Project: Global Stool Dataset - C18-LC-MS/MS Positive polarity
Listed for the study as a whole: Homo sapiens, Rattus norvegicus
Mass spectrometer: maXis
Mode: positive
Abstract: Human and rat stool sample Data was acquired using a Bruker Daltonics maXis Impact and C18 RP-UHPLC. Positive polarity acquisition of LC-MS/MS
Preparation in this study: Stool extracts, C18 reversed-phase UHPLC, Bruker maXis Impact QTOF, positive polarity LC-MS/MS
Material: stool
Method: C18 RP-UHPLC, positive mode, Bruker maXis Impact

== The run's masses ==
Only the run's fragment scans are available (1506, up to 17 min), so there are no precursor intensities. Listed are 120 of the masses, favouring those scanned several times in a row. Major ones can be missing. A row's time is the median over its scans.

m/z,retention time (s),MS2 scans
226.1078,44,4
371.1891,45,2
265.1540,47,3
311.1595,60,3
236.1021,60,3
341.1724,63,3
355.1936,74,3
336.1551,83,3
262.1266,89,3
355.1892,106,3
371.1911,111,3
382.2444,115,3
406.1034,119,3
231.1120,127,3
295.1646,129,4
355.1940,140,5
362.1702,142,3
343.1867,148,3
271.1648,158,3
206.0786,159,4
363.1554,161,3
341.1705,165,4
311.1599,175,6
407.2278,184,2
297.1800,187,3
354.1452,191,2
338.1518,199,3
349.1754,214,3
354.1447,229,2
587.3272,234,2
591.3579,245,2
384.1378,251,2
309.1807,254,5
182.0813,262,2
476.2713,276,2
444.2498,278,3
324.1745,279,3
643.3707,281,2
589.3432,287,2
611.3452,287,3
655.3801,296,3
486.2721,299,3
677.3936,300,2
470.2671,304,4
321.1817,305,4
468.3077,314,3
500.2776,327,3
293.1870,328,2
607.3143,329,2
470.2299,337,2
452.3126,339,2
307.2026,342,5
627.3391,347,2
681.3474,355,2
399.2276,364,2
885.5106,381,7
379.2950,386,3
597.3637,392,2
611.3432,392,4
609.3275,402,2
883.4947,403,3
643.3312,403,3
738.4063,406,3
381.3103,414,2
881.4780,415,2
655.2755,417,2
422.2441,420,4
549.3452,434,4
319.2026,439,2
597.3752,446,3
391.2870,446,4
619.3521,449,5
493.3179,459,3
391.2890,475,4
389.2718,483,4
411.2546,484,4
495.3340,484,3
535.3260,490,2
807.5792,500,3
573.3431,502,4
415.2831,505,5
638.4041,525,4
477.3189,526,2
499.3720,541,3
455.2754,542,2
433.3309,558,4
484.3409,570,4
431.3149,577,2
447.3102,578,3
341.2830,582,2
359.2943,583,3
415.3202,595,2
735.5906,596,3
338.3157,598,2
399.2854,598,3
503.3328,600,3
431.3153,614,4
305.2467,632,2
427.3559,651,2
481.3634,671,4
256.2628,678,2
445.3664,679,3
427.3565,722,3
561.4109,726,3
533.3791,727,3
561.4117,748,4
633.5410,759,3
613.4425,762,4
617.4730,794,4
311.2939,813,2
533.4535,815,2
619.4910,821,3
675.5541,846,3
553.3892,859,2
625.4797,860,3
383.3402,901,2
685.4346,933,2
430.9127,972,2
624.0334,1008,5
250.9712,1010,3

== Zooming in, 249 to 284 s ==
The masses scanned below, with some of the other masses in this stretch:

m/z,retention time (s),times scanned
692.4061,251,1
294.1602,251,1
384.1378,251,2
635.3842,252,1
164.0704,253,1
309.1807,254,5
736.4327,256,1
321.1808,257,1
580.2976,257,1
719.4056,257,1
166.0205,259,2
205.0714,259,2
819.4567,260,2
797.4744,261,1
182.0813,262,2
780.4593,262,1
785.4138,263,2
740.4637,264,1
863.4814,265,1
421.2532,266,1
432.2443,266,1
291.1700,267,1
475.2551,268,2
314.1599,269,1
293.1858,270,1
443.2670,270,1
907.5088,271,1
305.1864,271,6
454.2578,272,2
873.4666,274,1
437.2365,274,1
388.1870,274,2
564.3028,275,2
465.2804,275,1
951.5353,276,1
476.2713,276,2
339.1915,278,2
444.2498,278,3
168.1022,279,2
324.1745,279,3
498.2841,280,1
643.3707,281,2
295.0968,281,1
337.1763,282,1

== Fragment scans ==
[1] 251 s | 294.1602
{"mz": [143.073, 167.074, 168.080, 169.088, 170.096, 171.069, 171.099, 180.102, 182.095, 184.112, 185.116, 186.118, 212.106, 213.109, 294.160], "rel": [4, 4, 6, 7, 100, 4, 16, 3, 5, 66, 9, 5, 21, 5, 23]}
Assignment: Level 2: ondansetron | C18H19N3O | [M+H]+ | Cc1nccn1CC1CCc2c(c3ccccc3n2C)C1=O. Belongs to Indoles and derivatives.
Peak assignments:
m/z 168.080 C12H10N+
m/z 170.096 C12H12N+
m/z 182.095 C13H12N+
m/z 184.112 C13H14N+
m/z 212.106 C14H14NO+ (piece *CC1CCc2c(c3ccccc3n2C)C1=O)
m/z 294.160 C18H20N3O+ (precursor)

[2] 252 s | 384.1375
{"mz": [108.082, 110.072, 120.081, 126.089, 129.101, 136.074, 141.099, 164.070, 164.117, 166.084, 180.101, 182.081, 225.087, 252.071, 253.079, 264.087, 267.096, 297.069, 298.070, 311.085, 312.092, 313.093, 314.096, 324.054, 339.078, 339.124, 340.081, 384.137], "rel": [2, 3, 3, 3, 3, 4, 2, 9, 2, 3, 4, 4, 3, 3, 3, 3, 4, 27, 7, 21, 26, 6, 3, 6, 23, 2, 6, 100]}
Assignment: Precursor loses C2H7N to 339.078. Low-mass fragments fit 120.081 C8H10N+, 108.082 C7H10N+.

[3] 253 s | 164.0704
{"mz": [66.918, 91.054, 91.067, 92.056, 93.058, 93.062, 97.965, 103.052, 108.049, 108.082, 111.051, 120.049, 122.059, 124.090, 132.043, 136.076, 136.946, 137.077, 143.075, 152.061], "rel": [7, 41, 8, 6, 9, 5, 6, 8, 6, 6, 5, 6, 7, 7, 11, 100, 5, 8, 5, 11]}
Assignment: Ion C9H10NO2+, likely [M+H]+ of C9H9NO2; structure open.
Peak assignments:
m/z 91.054 C7H7+ loss of C2H3NO2
m/z 108.082 C7H10N+ loss of C2O2
m/z 122.059 C7H8NO+ loss of C2H2O
m/z 132.043 C8H6NO+ loss of CH4O
m/z 136.076 C8H10NO+ loss of CO

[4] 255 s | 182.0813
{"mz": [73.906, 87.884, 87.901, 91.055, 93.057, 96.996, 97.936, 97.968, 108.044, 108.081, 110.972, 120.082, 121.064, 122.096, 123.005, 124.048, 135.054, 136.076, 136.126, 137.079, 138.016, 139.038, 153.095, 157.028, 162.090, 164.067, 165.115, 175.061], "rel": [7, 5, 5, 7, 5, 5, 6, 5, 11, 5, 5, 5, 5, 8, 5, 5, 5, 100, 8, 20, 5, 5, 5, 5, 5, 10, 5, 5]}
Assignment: Ion C9H12NO3+, likely [M+H]+ of C9H11NO3; structure open.
Peak assignments:
m/z 91.055 C7H7+ loss of C2H5NO3
m/z 108.044 C6H6NO+ loss of C3H6O2
m/z 108.081 C7H10N+ loss of C2H2O3
m/z 120.082 C8H10N+ loss of CH2O3
m/z 121.064 C8H9O+ loss of CH3NO2
m/z 136.076 C8H10NO+ loss of CH2O2
m/z 139.038 C7H7O3+ loss of C2H5N

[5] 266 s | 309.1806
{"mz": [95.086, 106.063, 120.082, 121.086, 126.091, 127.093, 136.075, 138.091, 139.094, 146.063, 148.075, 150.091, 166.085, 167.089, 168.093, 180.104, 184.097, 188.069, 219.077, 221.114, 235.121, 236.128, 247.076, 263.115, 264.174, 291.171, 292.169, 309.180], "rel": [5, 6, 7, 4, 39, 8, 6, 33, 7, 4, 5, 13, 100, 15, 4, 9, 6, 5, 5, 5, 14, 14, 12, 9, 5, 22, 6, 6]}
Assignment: Best ion formula, uncertain: C16H25N2O4+.
Peak assignments:
m/z 95.086 C7H11+
m/z 121.086 C5H13O3+
m/z 126.091 C7H12NO+
m/z 136.075 C8H10NO+
m/z 138.091 C8H12NO+
m/z 148.075 C9H10NO+
m/z 150.091 C9H12NO+
m/z 166.085 C9H12NO2+
m/z 184.097 C9H14NO3+
m/z 236.128 C13H18NO3+ loss of C3H7NO
m/z 291.171 C16H23N2O3+ loss of H2O
m/z 309.180 C16H25N2O4+ (precursor)

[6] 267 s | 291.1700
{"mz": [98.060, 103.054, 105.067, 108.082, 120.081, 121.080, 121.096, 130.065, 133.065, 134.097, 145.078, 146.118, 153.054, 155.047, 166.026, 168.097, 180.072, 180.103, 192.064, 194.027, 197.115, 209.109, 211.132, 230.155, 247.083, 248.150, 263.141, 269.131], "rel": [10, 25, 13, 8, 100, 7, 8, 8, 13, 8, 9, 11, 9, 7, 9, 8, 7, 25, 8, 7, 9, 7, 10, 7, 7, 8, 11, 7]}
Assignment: Formula candidates: C16H23N2O3+ 0.52. If right, neutral C16H22N2O3, [M+H]+. If C16H23N2O3+: assigned product ions: 263.141 C14H19N2O3+, 230.155 C15H20NO+, 211.132 C12H19O3+, 209.109 C14H13N2+, 197.115 C11H17O3+, 192.064 C10H10NO3+, 153.054 C8H9O3+, 146.118 C7H16NO2+, 134.097 C9H12N+, 133.065 C9H9O+, 130.065 C9H8N+, 121.096 C4H13N2O2+, 120.081 C8H10N+, 103.054 C8H7+, 98.060 C5H8NO+.

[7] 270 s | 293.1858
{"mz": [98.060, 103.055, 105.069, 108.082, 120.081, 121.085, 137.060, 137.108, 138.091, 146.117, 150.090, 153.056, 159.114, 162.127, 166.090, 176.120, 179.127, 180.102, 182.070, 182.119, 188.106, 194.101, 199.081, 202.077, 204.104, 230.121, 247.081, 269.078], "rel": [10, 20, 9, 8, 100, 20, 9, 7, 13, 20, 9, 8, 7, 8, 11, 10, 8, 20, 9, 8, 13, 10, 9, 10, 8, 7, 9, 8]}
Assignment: Best ion formula, uncertain: C16H25N2O3+. Likely class: Carboxylic acids and derivatives.
Peak assignments:
m/z 98.060 C5H8NO+
m/z 103.055 C8H7+
m/z 105.069 C8H9+
m/z 108.082 C7H10N+
m/z 120.081 C8H10N+
m/z 137.060 C8H9O2+
m/z 137.108 C8H13N2+
m/z 138.091 C8H12NO+
m/z 146.117 C7H16NO2+
m/z 150.090 C9H12NO+
m/z 153.056 C8H9O3+
m/z 159.114 C7H15N2O2+
m/z 162.127 C11H16N+
m/z 182.119 C10H16NO2+
m/z 188.106 C12H14NO+
Possible structures for C16H24N2O3 [M+H]+ (probability):
2-(hexylcarbamoylamino)-3-phenylpropanoic acid, CCCCCCNC(=O)NC(Cc1ccccc1)C(=O)O 10%
other 90%

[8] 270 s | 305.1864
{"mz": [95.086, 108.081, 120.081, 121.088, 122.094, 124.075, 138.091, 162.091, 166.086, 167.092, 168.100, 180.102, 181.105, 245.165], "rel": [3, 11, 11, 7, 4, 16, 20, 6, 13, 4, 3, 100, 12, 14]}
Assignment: The ion is C17H25N2O3+.
Peak assignments:
m/z 108.081 C7H10N+
m/z 120.081 C8H10N+
m/z 124.075 C7H10NO+
m/z 138.091 C8H12NO+
m/z 162.091 C10H12NO+
m/z 166.086 C9H12NO2+
m/z 245.165 C15H21N2O+ loss of C2H4O2

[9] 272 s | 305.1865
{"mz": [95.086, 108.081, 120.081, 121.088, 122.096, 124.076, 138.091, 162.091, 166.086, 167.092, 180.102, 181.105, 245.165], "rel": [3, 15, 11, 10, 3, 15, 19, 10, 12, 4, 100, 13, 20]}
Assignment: The ion is C17H25N2O3+.
Peak assignments:
m/z 108.081 C7H10N+
m/z 120.081 C8H10N+
m/z 124.076 C7H10NO+
m/z 138.091 C8H12NO+
m/z 162.091 C10H12NO+
m/z 166.086 C9H12NO2+
m/z 245.165 C15H21N2O+ loss of C2H4O2

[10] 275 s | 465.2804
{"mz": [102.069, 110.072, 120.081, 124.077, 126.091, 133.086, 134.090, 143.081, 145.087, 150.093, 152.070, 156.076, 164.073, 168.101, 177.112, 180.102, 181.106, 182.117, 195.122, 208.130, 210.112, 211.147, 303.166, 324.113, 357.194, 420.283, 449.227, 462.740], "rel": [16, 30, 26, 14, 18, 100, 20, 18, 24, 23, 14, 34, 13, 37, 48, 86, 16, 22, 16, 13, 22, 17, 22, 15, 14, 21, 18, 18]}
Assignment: Low-mass fragments fit 124.077 C7H10NO+, 120.081 C8H10N+. Possible markers: 120.081 (phenylalanine immonium).

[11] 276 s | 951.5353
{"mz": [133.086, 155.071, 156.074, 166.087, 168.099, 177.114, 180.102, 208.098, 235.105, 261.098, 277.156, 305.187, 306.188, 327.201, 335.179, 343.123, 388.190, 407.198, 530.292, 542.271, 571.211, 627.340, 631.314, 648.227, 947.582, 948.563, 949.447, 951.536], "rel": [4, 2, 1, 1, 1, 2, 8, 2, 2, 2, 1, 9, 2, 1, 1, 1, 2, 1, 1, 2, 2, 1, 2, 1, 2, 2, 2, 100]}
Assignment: Best ion formula, uncertain: C41H84NaO22+. This ion alone may not settle the call.
Peak assignments:
m/z 133.086 C6H13O3+
m/z 155.071 C8H11O3+
m/z 261.098 C11H17O7+
m/z 327.201 C14H31O8+
m/z 343.123 C12H23O11+
m/z 571.211 C19H39O19+
m/z 631.314 C25H52NaO16+
m/z 951.536 C41H84NaO22+ (precursor)

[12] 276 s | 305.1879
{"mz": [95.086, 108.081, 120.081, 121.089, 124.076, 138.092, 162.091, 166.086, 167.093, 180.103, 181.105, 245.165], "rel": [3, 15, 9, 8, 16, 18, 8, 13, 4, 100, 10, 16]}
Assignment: The ion is C17H25N2O3+.
Peak assignments:
m/z 108.081 C7H10N+
m/z 120.081 C8H10N+
m/z 124.076 C7H10NO+
m/z 138.092 C8H12NO+
m/z 162.091 C10H12NO+
m/z 166.086 C9H12NO2+
m/z 245.165 C15H21N2O+ loss of C2H4O2

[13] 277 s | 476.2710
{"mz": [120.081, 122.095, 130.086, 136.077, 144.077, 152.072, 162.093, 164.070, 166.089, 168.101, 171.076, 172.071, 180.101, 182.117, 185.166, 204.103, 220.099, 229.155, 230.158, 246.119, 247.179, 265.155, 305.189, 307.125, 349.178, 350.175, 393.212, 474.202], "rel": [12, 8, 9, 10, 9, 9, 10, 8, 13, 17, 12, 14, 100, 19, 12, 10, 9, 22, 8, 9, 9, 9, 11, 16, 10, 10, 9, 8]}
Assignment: Low-mass fragments fit 120.081 C8H10N+.

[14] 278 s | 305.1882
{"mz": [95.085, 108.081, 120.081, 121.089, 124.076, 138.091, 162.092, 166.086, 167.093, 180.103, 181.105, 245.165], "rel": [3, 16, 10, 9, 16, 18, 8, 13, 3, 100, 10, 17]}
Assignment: The ion is C17H25N2O3+.
Peak assignments:
m/z 108.081 C7H10N+
m/z 120.081 C8H10N+
m/z 124.076 C7H10NO+
m/z 138.091 C8H12NO+
m/z 162.092 C10H12NO+
m/z 166.086 C9H12NO2+
m/z 245.165 C15H21N2O+ loss of C2H4O2

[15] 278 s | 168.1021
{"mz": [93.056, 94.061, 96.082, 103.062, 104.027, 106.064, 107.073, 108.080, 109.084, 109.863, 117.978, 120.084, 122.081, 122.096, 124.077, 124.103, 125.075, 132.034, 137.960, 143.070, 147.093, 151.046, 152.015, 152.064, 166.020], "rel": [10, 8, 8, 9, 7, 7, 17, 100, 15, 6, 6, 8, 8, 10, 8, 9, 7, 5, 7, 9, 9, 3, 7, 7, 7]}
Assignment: Ion C9H14NO2+, likely [M+H]+ of C9H13NO2; structure open.
Peak assignments:
m/z 96.082 C6H10N+ loss of C3H4O2
m/z 106.064 C7H8N+ loss of C2H6O2
m/z 108.080 C7H10N+ loss of C2H4O2
m/z 122.096 C8H12N+ loss of CH2O2
m/z 124.077 C7H10NO+ loss of C2H4O

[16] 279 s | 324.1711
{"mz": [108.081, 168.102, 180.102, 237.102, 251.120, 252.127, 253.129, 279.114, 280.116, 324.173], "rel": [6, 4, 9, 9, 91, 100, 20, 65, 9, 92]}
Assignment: The ion is C19H22N3O2+. Likely class: Azoles.
Peak assignments:
m/z 108.081 C7H10N+
m/z 237.102 C15H13N2O+ loss of C4H9NO
m/z 251.120 C16H15N2O+ loss of C3H7NO
m/z 279.114 C17H15N2O2+ loss of C2H7N
m/z 324.173 C19H22N3O2+ (precursor)

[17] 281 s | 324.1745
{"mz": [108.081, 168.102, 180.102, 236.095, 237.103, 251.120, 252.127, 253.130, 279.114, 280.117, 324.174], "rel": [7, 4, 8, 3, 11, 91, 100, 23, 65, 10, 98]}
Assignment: Low-mass fragments fit 108.081 C7H10N+. Formula candidates: C16H26N3O2S+ 0.16.

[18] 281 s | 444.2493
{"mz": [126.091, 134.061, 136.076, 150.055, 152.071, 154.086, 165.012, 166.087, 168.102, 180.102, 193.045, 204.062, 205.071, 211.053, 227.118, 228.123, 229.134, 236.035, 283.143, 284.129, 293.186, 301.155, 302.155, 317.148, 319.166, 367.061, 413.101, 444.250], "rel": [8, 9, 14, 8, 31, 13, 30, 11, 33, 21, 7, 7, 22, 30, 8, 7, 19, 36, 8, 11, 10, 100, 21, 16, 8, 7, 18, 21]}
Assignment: Ion C24H34N3O5+, likely [M+H]+ of C24H33N3O5; structure open.
Peak assignments:
m/z 126.091 C7H12NO+
m/z 134.061 C8H8NO+
m/z 136.076 C8H10NO+
m/z 150.055 C8H8NO2+
m/z 152.071 C8H10NO2+
m/z 154.086 C8H12NO2+
m/z 166.087 C9H12NO2+
m/z 168.102 C9H14NO2+
m/z 204.062 C6H10N3O5+
m/z 227.118 C14H15N2O+
m/z 228.123 C11H18NO4+
m/z 229.134 C14H17N2O+
m/z 283.143 C17H19N2O2+
m/z 284.129 C17H18NO3+
m/z 293.186 C16H25N2O3+
m/z 301.155 C17H21N2O3+
m/z 317.148 C17H21N2O4+
m/z 444.250 C24H34N3O5+ (precursor)

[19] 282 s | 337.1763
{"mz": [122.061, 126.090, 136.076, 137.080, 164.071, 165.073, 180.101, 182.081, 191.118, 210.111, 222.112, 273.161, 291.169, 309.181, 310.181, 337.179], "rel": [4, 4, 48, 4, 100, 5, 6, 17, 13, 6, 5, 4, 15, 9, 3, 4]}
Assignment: The ion is C17H25N2O5+.
Peak assignments:
m/z 126.090 C7H12NO+
m/z 136.076 C8H10NO+
m/z 164.071 C9H10NO2+
m/z 182.081 C9H12NO3+
m/z 191.118 C11H15N2O+
m/z 210.111 C11H16NO3+
m/z 222.112 C12H16NO3+
m/z 273.161 C16H21N2O2+ loss of CH2O2 + H2O
m/z 291.169 C16H23N2O3+ loss of CH2O2
m/z 309.181 C16H25N2O4+ loss of CO
m/z 337.179 C17H25N2O5+ (precursor)

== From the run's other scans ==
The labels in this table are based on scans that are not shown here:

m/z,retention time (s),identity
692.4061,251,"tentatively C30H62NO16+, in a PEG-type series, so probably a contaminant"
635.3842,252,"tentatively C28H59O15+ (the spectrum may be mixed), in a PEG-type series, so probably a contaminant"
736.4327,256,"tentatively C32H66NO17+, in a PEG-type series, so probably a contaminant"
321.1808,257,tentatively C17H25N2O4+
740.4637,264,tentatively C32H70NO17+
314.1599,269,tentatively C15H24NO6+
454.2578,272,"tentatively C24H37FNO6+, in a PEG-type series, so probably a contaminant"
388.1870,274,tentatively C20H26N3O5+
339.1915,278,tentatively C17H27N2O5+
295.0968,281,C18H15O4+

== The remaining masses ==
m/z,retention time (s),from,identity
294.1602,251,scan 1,"putatively ondansetron, C18H19N3O [M+H]+"
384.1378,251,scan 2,unknown
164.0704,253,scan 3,probably C9H9NO2 [M+H]+
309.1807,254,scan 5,tentatively C16H25N2O4+
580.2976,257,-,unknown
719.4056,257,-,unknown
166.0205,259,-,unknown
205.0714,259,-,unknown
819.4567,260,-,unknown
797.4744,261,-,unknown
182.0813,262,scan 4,probably C9H11NO3 [M+H]+
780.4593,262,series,"likely an ethoxylated polymer, in a series with steps of C2H4O"
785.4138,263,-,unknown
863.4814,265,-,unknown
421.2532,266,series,"likely an ethoxylated polymer, in a series with steps of C2H4O"
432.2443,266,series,"likely an ethoxylated polymer, in a series with steps of C2H4O"
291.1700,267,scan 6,unknown
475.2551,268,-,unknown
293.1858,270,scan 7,tentatively C16H25N2O3+
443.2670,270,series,"likely an ethoxylated polymer, in a series with steps of C2H4O"
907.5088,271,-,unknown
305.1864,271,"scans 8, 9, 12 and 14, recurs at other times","C17H25N2O3+ (perhaps background, or a peak's tail)"
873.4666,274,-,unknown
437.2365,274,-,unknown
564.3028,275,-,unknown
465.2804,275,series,"likely an ethoxylated polymer, in a series with steps of C2H4O"
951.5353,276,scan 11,tentatively C41H84NaO22+
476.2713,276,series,"likely an ethoxylated polymer, in a series with steps of C2H4O"
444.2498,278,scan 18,probably C24H33N3O5 [M+H]+
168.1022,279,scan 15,probably C9H13NO2 [M+H]+
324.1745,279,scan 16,C19H22N3O2+
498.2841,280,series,"likely an ethoxylated polymer, in a series with steps of C2H4O"
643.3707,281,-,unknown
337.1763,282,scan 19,C17H25N2O5+